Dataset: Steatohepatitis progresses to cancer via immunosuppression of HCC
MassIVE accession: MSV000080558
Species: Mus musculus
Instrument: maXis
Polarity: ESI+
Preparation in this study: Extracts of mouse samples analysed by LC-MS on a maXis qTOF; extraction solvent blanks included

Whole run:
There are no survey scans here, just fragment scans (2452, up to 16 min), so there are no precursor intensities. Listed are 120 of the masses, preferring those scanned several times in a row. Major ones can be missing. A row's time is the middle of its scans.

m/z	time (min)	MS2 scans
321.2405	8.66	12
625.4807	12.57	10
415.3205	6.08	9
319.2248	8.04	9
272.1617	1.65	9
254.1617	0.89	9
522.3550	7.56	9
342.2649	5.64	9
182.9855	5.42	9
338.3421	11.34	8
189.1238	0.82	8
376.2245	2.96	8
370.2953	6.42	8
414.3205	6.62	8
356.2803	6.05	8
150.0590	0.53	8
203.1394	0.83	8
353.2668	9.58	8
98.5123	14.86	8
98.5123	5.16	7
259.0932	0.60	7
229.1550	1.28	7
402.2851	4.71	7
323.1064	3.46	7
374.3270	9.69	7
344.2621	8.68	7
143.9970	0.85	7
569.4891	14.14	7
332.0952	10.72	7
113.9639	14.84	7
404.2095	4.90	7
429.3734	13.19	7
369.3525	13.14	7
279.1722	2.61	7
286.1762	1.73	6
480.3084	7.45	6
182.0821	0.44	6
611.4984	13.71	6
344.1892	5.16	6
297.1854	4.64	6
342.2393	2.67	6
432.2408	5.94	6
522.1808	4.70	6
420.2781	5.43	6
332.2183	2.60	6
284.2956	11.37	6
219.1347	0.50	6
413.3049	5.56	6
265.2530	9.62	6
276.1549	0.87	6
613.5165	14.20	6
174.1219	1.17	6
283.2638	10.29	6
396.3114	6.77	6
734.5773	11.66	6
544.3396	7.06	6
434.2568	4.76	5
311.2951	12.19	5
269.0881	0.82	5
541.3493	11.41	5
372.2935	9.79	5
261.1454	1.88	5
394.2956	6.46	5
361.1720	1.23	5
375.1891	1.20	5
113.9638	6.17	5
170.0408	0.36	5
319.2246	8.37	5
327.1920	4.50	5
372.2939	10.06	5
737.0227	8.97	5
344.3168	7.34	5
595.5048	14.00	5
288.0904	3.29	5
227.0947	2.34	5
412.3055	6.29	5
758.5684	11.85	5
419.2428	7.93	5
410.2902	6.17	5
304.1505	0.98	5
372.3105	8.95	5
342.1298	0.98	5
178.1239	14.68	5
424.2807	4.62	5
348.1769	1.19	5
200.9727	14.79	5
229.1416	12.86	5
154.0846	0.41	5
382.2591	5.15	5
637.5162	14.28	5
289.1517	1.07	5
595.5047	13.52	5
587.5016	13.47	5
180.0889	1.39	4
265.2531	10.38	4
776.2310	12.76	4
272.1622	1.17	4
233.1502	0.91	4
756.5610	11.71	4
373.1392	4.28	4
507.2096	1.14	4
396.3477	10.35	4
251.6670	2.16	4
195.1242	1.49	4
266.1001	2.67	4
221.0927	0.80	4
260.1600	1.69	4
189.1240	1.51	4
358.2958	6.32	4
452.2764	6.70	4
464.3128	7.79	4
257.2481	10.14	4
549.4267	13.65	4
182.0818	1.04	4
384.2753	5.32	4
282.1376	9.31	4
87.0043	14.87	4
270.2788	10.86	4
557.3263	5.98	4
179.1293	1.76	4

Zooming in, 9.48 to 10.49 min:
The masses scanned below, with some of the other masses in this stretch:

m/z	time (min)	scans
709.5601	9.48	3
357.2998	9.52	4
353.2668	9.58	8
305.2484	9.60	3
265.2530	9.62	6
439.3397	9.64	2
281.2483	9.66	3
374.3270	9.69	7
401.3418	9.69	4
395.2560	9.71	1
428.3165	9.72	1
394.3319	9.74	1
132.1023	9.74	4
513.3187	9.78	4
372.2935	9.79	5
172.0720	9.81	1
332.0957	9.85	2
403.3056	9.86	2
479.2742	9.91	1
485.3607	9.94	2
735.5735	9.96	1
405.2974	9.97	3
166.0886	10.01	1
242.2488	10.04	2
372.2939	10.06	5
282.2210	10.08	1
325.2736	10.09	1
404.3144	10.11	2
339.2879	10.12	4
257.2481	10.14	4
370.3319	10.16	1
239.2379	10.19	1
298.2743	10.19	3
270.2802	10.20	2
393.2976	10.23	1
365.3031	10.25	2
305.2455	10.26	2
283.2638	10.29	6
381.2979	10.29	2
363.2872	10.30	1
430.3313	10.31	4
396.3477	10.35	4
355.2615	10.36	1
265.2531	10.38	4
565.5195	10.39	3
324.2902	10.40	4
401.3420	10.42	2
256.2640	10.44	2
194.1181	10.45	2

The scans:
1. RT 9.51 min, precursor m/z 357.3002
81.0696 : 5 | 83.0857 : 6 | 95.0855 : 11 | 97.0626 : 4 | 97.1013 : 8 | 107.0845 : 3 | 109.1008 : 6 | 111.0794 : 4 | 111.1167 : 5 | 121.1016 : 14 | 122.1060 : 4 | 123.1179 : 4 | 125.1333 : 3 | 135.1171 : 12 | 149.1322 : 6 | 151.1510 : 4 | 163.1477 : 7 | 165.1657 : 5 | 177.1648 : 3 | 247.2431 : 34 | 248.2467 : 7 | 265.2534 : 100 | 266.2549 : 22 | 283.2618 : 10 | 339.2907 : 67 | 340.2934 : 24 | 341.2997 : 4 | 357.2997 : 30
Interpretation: Lipid MG 18:1 (C21H40O4, [M+H]+), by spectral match. The chain is known only by its carbons and double bonds. Compound class: monoacylglycerol.
Fragment ions:
  m/z 357.2997 C21H41O4+ precursor
  m/z 339.2907 C21H39O3+ (H2O lost)
  m/z 283.2618 C18H35O2+ (C3H6O2 lost)
  m/z 265.2534 C18H33O+ (C3H8O3 lost)
  m/z 247.2431 C18H31+
  m/z 177.1648 C13H21+
  m/z 163.1477 C12H19+
  m/z 149.1322 C11H17+
  m/z 135.1171 C10H15+
  m/z 125.1333 C9H17+
  m/z 123.1179 C9H15+
  m/z 121.1016 C9H13+
  m/z 111.1167 C8H15+
  m/z 111.0794 C7H11O+
  m/z 109.1008 C8H13+
  m/z 107.0845 C8H11+
  m/z 97.1013 C7H13+
  m/z 95.0855 C7H11+
  m/z 83.0857 C6H11+
  m/z 81.0696 C6H9+

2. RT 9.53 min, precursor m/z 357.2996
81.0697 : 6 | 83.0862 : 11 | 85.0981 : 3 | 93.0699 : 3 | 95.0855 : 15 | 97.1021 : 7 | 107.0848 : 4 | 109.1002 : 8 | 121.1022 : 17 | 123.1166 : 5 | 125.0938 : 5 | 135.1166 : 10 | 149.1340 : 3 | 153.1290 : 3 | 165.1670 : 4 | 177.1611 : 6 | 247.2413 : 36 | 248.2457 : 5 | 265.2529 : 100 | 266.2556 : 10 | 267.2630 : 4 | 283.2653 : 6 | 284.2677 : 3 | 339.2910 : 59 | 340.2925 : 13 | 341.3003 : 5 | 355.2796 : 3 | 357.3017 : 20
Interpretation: C21H40O4, seen as [M+H]+: MG 18:1. Double-bond position and branching are not determined. Compound class: monoacylglycerol.
Fragment ions:
  m/z 357.3017 C21H41O4+ precursor
  m/z 339.2910 C21H39O3+ (H2O lost)
  m/z 283.2653 C18H35O2+ (C3H6O2 lost)
  m/z 265.2529 C18H33O+ (C3H8O3 lost)
  m/z 247.2413 C18H31+
  m/z 153.1290 C10H17O+
  m/z 149.1340 C11H17+
  m/z 135.1166 C10H15+
  m/z 123.1166 C9H15+
  m/z 121.1022 C9H13+
  m/z 109.1002 C8H13+
  m/z 107.0848 C8H11+
  m/z 97.1021 C7H13+
  m/z 95.0855 C7H11+
  m/z 93.0699 C7H9+
  m/z 83.0862 C6H11+
  m/z 81.0697 C6H9+

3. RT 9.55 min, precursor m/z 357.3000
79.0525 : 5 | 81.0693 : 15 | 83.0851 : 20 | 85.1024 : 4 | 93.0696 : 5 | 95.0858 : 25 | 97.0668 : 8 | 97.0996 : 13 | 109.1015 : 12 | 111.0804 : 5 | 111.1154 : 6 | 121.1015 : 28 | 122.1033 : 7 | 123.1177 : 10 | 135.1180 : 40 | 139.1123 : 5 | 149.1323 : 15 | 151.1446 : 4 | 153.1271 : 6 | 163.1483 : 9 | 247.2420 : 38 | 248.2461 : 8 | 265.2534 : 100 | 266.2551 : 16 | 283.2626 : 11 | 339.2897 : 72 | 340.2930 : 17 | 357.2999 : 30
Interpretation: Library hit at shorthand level: MG 18:1 | C21H40O4 | [M+H]+. (monoacylglycerol).
Fragment ions:
  m/z 357.2999 C21H41O4+ precursor
  m/z 339.2897 C21H39O3+ (H2O lost)
  m/z 283.2626 C18H35O2+ (C3H6O2 lost)
  m/z 265.2534 C18H33O+ (C3H8O3 lost)
  m/z 247.2420 C18H31+
  m/z 163.1483 C12H19+
  m/z 153.1271 C10H17O+
  m/z 149.1323 C11H17+
  m/z 139.1123 C9H15O+
  m/z 135.1180 C10H15+
  m/z 123.1177 C9H15+
  m/z 121.1015 C9H13+
  m/z 111.1154 C8H15+
  m/z 111.0804 C7H11O+
  m/z 109.1015 C8H13+
  m/z 97.0996 C7H13+
  m/z 95.0858 C7H11+
  m/z 93.0696 C7H9+
  m/z 85.1024 C6H13+
  m/z 83.0851 C6H11+
  m/z 81.0693 C6H9+

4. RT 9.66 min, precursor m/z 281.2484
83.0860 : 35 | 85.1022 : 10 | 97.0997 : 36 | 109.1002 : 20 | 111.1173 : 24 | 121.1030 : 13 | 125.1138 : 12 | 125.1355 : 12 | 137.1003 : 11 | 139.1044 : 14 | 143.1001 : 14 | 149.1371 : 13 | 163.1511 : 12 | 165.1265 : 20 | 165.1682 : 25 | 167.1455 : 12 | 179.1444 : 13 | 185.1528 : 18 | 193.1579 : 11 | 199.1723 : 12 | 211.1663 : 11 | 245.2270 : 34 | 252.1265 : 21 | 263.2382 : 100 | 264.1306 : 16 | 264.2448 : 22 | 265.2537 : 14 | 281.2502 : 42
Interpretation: Composition C18H33O2+; not identified further. Estimated probability 1.00.
Fragment ions:
  m/z 281.2502 C18H33O2+ precursor
  m/z 263.2382 C18H31O+ (H2O lost)
  m/z 245.2270 C18H29+ (2 H2O lost)
  m/z 193.1579 C13H21O+ (C5H12O lost)
  m/z 185.1528 C11H21O2+ (C7H12 lost)
  m/z 179.1444 C12H19O+
  m/z 165.1265 C11H17O+
  m/z 121.1030 C9H13+
  m/z 111.1173 C8H15+
  m/z 109.1002 C8H13+
  m/z 97.0997 C7H13+
  m/z 85.1022 C6H13+
  m/z 83.0860 C6H11+

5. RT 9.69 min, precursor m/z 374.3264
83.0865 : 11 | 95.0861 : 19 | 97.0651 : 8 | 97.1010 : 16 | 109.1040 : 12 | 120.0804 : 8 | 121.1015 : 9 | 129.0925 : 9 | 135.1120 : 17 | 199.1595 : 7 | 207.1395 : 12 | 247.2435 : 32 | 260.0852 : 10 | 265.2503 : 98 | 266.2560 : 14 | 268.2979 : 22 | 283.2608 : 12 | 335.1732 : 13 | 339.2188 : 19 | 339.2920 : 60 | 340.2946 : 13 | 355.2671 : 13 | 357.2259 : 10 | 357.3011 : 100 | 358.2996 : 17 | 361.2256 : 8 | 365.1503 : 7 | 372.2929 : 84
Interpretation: Composition C21H44NO4+; not identified further. Estimated probability 1.00. Likely class: Glycerolipids.
Fragment ions:
  m/z 357.3011 C21H41O4+ (NH3 lost)
  m/z 339.2920 C21H39O3+ (H2O + NH3 lost)
  m/z 283.2608 C18H35O2+ (C3H9NO2 lost)
  m/z 268.2979 C18H38N+
  m/z 265.2503 C18H33O+
  m/z 247.2435 C18H31+
  m/z 129.0925 C7H13O2+
  m/z 121.1015 C9H13+
  m/z 97.1010 C7H13+
  m/z 97.0651 C6H9O+
  m/z 95.0861 C7H11+
  m/z 83.0865 C6H11+

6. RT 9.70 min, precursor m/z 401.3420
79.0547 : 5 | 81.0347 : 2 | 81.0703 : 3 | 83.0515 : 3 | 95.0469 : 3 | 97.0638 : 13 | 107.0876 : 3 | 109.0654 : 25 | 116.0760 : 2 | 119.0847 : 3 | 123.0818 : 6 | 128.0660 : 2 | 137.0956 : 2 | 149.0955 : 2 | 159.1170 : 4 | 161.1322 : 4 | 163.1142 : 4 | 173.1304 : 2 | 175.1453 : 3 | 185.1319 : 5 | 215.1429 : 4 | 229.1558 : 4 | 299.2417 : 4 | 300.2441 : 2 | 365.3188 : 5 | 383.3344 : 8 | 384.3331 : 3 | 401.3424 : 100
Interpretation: Composition C27H45O2+; not identified further. Estimated probability 0.99. Likely class: Steroids and steroid derivatives.
Fragment ions:
  m/z 401.3424 C27H45O2+ precursor
  m/z 383.3344 C27H43O+ (H2O lost)
  m/z 365.3188 C27H41+ (2 H2O lost)
  m/z 215.1429 C15H19O+
  m/z 185.1319 C14H17+
  m/z 161.1322 C12H17+
  m/z 159.1170 C12H15+
  m/z 149.0955 C10H13O+
  m/z 137.0956 C9H13O+
  m/z 123.0818 C8H11O+
  m/z 119.0847 C9H11+
  m/z 109.0654 C7H9O+
  m/z 97.0638 C6H9O+
  m/z 81.0703 C6H9+
  m/z 81.0347 C5H5O+
  m/z 79.0547 C6H7+

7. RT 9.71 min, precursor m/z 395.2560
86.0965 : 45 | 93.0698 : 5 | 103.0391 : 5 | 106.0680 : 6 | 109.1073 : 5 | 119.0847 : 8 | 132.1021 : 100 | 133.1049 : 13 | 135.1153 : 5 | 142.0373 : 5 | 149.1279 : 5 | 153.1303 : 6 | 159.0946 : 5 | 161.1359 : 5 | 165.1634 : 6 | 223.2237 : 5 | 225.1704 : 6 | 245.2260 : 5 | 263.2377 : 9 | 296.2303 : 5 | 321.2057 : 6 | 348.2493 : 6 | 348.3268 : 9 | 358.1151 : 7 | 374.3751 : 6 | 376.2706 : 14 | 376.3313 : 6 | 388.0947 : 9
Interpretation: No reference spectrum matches. No confident formula. Small ions: 103.0391 C4H7O3+, 86.0965 C5H12N+.

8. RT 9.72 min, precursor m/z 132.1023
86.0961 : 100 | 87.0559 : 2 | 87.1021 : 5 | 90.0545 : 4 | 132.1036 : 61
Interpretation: Likely formula C6H13NO2 ([M+H]+, ion C6H14NO2+). Estimated probability 0.99. Likely class: Carboxylic acids and derivatives.
Possible structures for C6H13NO2 [M+H]+ (probability):
  Leucine, CC(C)CC(N)C(=O)O, p=0.50
  2-(propylamino)propanoic acid, CCCNC(C)C(=O)O, p=0.04
  2-(propan-2-ylamino)propanoic acid, CC(C)NC(C)C(=O)O, p=0.04
  something else, p=0.42
Fragment ions:
  m/z 132.1036 C6H14NO2+ precursor
  m/z 90.0545 C3H8NO2+ (C3H6 lost)
  m/z 86.0961 C5H12N+ (CH2O2 lost)

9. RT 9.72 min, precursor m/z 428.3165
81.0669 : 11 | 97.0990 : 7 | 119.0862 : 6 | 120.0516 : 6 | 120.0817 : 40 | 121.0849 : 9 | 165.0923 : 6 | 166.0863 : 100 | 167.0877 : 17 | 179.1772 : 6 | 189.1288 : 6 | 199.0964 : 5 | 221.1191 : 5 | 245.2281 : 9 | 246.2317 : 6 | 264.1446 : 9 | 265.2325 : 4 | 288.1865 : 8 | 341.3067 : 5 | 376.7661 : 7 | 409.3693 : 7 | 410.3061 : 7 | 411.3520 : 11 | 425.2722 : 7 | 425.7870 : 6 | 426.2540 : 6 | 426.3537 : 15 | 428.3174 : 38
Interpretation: Likely formula C27H41NO3 ([M+H]+, ion C27H42NO3+). Estimated probability 0.94. Likely class: Carboxylic acids and derivatives.
Fragment ions:
  m/z 428.3174 C27H42NO3+ precursor
  m/z 410.3061 C27H40NO2+ (H2O lost)
  m/z 245.2281 C18H29+
  m/z 221.1191 C13H17O3+
  m/z 189.1288 C13H17O+
  m/z 166.0863 C9H12NO2+
  m/z 165.0923 C10H13O2+
  m/z 120.0817 C8H10N+
  m/z 119.0862 C9H11+

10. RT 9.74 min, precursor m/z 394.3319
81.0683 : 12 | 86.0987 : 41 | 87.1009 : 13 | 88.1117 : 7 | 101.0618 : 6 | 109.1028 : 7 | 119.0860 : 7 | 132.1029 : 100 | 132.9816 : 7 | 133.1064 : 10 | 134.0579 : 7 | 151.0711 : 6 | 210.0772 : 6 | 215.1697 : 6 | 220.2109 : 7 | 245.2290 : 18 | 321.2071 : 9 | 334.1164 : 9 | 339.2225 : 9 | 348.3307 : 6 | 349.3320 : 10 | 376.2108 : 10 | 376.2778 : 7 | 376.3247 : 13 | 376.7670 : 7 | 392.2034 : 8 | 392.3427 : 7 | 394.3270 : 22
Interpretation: Tentatively the lipid FA 18:2 amide of leucine (C24H43NO3, [M+H]+). This scan alone may not settle the call. Estimated probability 0.58.
Fragment ions:
  m/z 376.3247 C24H42NO2+ (H2O lost)
  m/z 245.2290 C18H29+
  m/z 132.1029 C6H14NO2+
  m/z 119.0860 C9H11+
  m/z 109.1028 C8H13+
  m/z 88.1117 C5H14N+
  m/z 81.0683 C6H9+

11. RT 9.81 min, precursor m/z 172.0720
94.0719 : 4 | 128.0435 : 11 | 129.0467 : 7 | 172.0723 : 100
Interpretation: Tentative composition C6H10N3O3+.

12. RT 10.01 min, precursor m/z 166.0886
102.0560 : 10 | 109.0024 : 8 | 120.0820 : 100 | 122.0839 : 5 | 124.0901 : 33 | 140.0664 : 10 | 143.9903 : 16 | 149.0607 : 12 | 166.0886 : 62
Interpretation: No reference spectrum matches. No confident formula. Precursor loses CH2O2 to 120.0820.

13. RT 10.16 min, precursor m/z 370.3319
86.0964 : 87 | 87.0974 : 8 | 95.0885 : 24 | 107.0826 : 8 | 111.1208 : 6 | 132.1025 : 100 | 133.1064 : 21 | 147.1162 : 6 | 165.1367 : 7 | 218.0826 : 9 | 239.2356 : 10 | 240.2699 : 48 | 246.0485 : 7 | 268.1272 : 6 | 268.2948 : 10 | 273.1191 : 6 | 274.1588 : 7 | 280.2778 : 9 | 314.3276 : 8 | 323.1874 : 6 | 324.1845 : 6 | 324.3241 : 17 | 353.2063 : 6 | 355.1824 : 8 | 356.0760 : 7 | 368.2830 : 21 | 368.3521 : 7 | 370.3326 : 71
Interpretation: Composition C22H44NO3+; not identified further. Estimated probability 0.99.
Fragment ions:
  m/z 370.3326 C22H44NO3+ precursor
  m/z 324.3241 C21H42NO+ (CH2O2 lost)
  m/z 240.2699 C16H34N+
  m/z 239.2356 C16H31O+
  m/z 147.1162 C11H15+
  m/z 132.1025 C6H14NO2+
  m/z 86.0964 C5H12N+

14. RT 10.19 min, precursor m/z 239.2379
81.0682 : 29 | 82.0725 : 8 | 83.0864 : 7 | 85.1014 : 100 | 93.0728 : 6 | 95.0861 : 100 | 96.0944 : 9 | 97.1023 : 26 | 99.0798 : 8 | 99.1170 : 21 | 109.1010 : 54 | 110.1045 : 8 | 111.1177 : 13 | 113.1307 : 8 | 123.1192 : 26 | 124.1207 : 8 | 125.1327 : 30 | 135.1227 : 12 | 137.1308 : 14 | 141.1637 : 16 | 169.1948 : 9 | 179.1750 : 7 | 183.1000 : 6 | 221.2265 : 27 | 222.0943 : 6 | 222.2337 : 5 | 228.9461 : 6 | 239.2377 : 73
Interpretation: Composition C16H31O+; not identified further. Estimated probability 1.00. Likely class: Fatty Acyls.
Fragment ions:
  m/z 239.2377 C16H31O+ precursor
  m/z 221.2265 C16H29+ (H2O lost)
  m/z 169.1948 C12H25+ (C4H6O lost)
  m/z 141.1637 C10H21+ (C6H10O lost)
  m/z 125.1327 C9H17+
  m/z 111.1177 C8H15+
  m/z 109.1010 C8H13+
  m/z 99.1170 C7H15+
  m/z 99.0798 C6H11O+
  m/z 97.1023 C7H13+
  m/z 95.0861 C7H11+
  m/z 85.1014 C6H13+
  m/z 83.0864 C6H11+

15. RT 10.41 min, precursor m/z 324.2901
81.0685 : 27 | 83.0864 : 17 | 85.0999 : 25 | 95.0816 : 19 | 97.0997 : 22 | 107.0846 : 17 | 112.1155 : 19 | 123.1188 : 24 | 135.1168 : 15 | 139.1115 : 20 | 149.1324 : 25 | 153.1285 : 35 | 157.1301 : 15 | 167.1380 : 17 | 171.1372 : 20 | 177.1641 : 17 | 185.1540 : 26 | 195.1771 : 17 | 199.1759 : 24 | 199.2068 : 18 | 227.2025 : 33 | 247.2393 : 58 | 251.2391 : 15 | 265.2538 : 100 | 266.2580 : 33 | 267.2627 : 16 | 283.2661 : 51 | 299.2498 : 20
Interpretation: Tentative composition C20H38NO2+. This scan alone may not settle the call. Estimated probability 0.87.
Fragment ions:
  m/z 283.2661 C18H35O2+ (C2H3N lost)
  m/z 265.2538 C18H33O+ (C2H5NO lost)
  m/z 251.2391 C17H31O+ (C3H7NO lost)
  m/z 227.2025 C14H27O2+ (C6H11N lost)
  m/z 199.2068 C13H27O+
  m/z 185.1540 C11H21O2+
  m/z 177.1641 C13H21+
  m/z 171.1372 C10H19O2+
  m/z 153.1285 C10H17O+
  m/z 149.1324 C11H17+
  m/z 139.1115 C9H15O+
  m/z 135.1168 C10H15+
  m/z 107.0846 C8H11+
  m/z 97.0997 C7H13+
  m/z 85.0999 C6H13+
  m/z 83.0864 C6H11+
  m/z 81.0685 C6H9+

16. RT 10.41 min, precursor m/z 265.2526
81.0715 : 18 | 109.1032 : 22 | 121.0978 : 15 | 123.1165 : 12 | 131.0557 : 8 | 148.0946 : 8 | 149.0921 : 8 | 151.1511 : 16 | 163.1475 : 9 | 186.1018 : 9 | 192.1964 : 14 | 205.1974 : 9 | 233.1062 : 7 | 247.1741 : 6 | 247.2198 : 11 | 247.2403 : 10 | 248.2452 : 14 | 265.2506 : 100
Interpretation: Composition C18H33O+; not identified further.

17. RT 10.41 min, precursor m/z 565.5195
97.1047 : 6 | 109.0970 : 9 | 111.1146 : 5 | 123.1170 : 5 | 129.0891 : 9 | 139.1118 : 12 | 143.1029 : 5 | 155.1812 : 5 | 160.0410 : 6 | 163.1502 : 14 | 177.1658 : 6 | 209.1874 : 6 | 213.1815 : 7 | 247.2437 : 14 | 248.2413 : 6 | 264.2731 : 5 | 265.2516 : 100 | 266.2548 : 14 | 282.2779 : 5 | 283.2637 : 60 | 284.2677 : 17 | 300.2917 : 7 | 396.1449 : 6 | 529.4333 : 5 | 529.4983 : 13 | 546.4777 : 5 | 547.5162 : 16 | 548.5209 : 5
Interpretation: Composition C36H69O4+; not identified further. This scan alone may not settle the call. Estimated probability 0.93.
Fragment ions:
  m/z 529.4983 C36H65O2+ (2 H2O lost)
  m/z 283.2637 C18H35O2+
  m/z 265.2516 C18H33O+
  m/z 247.2437 C18H31+
  m/z 177.1658 C13H21+
  m/z 155.1812 C11H23+
  m/z 139.1118 C9H15O+
  m/z 123.1170 C9H15+

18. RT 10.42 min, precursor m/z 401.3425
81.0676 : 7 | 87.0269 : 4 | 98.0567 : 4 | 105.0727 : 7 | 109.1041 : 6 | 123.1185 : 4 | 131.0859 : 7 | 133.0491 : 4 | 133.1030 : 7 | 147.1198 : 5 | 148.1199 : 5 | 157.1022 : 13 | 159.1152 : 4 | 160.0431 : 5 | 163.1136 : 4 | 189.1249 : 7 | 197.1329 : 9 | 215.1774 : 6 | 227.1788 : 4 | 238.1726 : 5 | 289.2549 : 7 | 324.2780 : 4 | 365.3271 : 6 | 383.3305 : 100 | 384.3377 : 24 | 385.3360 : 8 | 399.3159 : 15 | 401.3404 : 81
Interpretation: Likely formula C27H44O2 ([M+H]+, ion C27H45O2+). Estimated probability 0.90. Likely class: Steroids and steroid derivatives.
Possible structures for C27H44O2 [M+H]+ (probability):
  alfacalcidol, C=C1C(=CC=C2CCCC3(C)C2CCC3C(C)CCCC(C)C)CC(O)CC1O, p=0.33
  7-Dehydrocholesterol 5,6-oxide, CC(C)CCCC(C)C1CCC2C3=CC4OC45CC(O)CCC5(C)C3CCC21C, p=0.10
  Cholesta-5,7-diene-1,3-diol, CC(C)CCCC(C)C1CCC2C3=CC=C4CC(O)CC(O)C4(C)C3CCC21C, p=0.07
  cholesta-5,7-dien-3beta,4beta-diol, CC(C)CCCC(C)C1CCC2C3=CC=C4C(O)C(O)CCC4(C)C3CCC21C, p=0.07
  something else, p=0.43
Fragment ions:
  m/z 401.3404 C27H45O2+ precursor
  m/z 383.3305 C27H43O+ (H2O lost)
  m/z 289.2549 C20H33O+
  m/z 227.1788 C17H23+
  m/z 215.1774 C16H23+
  m/z 197.1329 C15H17+
  m/z 163.1136 C11H15O+
  m/z 157.1022 C12H13+
  m/z 133.1030 C10H13+
  m/z 131.0859 C10H11+
  m/z 123.1185 C9H15+

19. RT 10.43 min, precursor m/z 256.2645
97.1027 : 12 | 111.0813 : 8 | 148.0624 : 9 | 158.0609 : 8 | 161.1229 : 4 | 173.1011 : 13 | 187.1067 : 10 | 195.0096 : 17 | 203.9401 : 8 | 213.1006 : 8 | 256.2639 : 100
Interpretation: Tentative composition C16H34NO+. This scan alone may not settle the call.

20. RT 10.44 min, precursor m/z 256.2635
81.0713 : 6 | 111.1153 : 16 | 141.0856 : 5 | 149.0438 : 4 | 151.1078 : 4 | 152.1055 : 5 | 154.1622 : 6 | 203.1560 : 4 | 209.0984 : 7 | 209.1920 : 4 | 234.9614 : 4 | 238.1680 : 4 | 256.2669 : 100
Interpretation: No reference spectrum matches. No confident formula. Small ions: 111.1153 C8H15+.

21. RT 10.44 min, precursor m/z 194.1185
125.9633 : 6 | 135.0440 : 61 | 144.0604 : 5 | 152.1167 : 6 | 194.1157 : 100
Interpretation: Tentative composition C11H16NO2+. Estimated probability 0.87.
Fragment ions:
  m/z 194.1157 C11H16NO2+ precursor
  m/z 135.0440 C8H7O2+ (C3H9N lost)

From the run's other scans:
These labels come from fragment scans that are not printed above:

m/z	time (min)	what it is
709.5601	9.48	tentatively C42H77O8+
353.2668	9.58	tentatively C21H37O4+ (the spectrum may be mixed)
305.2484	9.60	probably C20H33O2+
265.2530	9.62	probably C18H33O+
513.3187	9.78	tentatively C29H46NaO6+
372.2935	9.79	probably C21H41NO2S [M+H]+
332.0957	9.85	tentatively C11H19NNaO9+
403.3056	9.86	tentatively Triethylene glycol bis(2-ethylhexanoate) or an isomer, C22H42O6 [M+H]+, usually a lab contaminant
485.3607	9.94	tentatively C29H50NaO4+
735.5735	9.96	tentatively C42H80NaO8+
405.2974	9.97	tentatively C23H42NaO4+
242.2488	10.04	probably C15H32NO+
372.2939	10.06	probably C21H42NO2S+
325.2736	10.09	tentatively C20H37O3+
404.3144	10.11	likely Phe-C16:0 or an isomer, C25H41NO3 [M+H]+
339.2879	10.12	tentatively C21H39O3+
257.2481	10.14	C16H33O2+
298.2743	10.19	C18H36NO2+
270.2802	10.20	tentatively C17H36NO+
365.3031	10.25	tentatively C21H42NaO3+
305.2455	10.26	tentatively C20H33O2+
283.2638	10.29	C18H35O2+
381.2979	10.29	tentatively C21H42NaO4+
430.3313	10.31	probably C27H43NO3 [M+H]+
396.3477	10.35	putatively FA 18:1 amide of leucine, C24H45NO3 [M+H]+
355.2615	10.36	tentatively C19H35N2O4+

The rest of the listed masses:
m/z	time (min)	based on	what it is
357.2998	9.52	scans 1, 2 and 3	putatively MG 18:1, C21H40O4 [M+H]+
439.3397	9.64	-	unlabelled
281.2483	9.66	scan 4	C18H33O2+
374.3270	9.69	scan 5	C21H44NO4+
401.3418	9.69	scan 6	C27H45O2+
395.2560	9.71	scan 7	unlabelled
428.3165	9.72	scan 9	probably C27H41NO3 [M+H]+
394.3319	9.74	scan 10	tentatively FA 18:2 amide of leucine, C24H43NO3 [M+H]+
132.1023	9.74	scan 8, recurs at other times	probably C6H13NO2 [M+H]+ (perhaps background, or a peak's tail)
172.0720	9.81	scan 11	tentatively C6H10N3O3+
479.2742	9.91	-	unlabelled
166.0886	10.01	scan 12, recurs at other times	unlabelled (perhaps background, or a peak's tail)
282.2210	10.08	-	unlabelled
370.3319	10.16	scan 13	C22H44NO3+
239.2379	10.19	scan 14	C16H31O+
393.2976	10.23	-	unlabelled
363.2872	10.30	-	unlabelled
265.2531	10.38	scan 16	probably C18H33O+
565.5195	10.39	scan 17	probably C36H69O4+
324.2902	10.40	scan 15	tentatively C20H38NO2+
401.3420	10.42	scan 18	probably C27H44O2 [M+H]+
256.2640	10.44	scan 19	tentatively C16H34NO+
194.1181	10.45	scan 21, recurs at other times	tentatively C11H16NO2+ (perhaps background, or a peak's tail)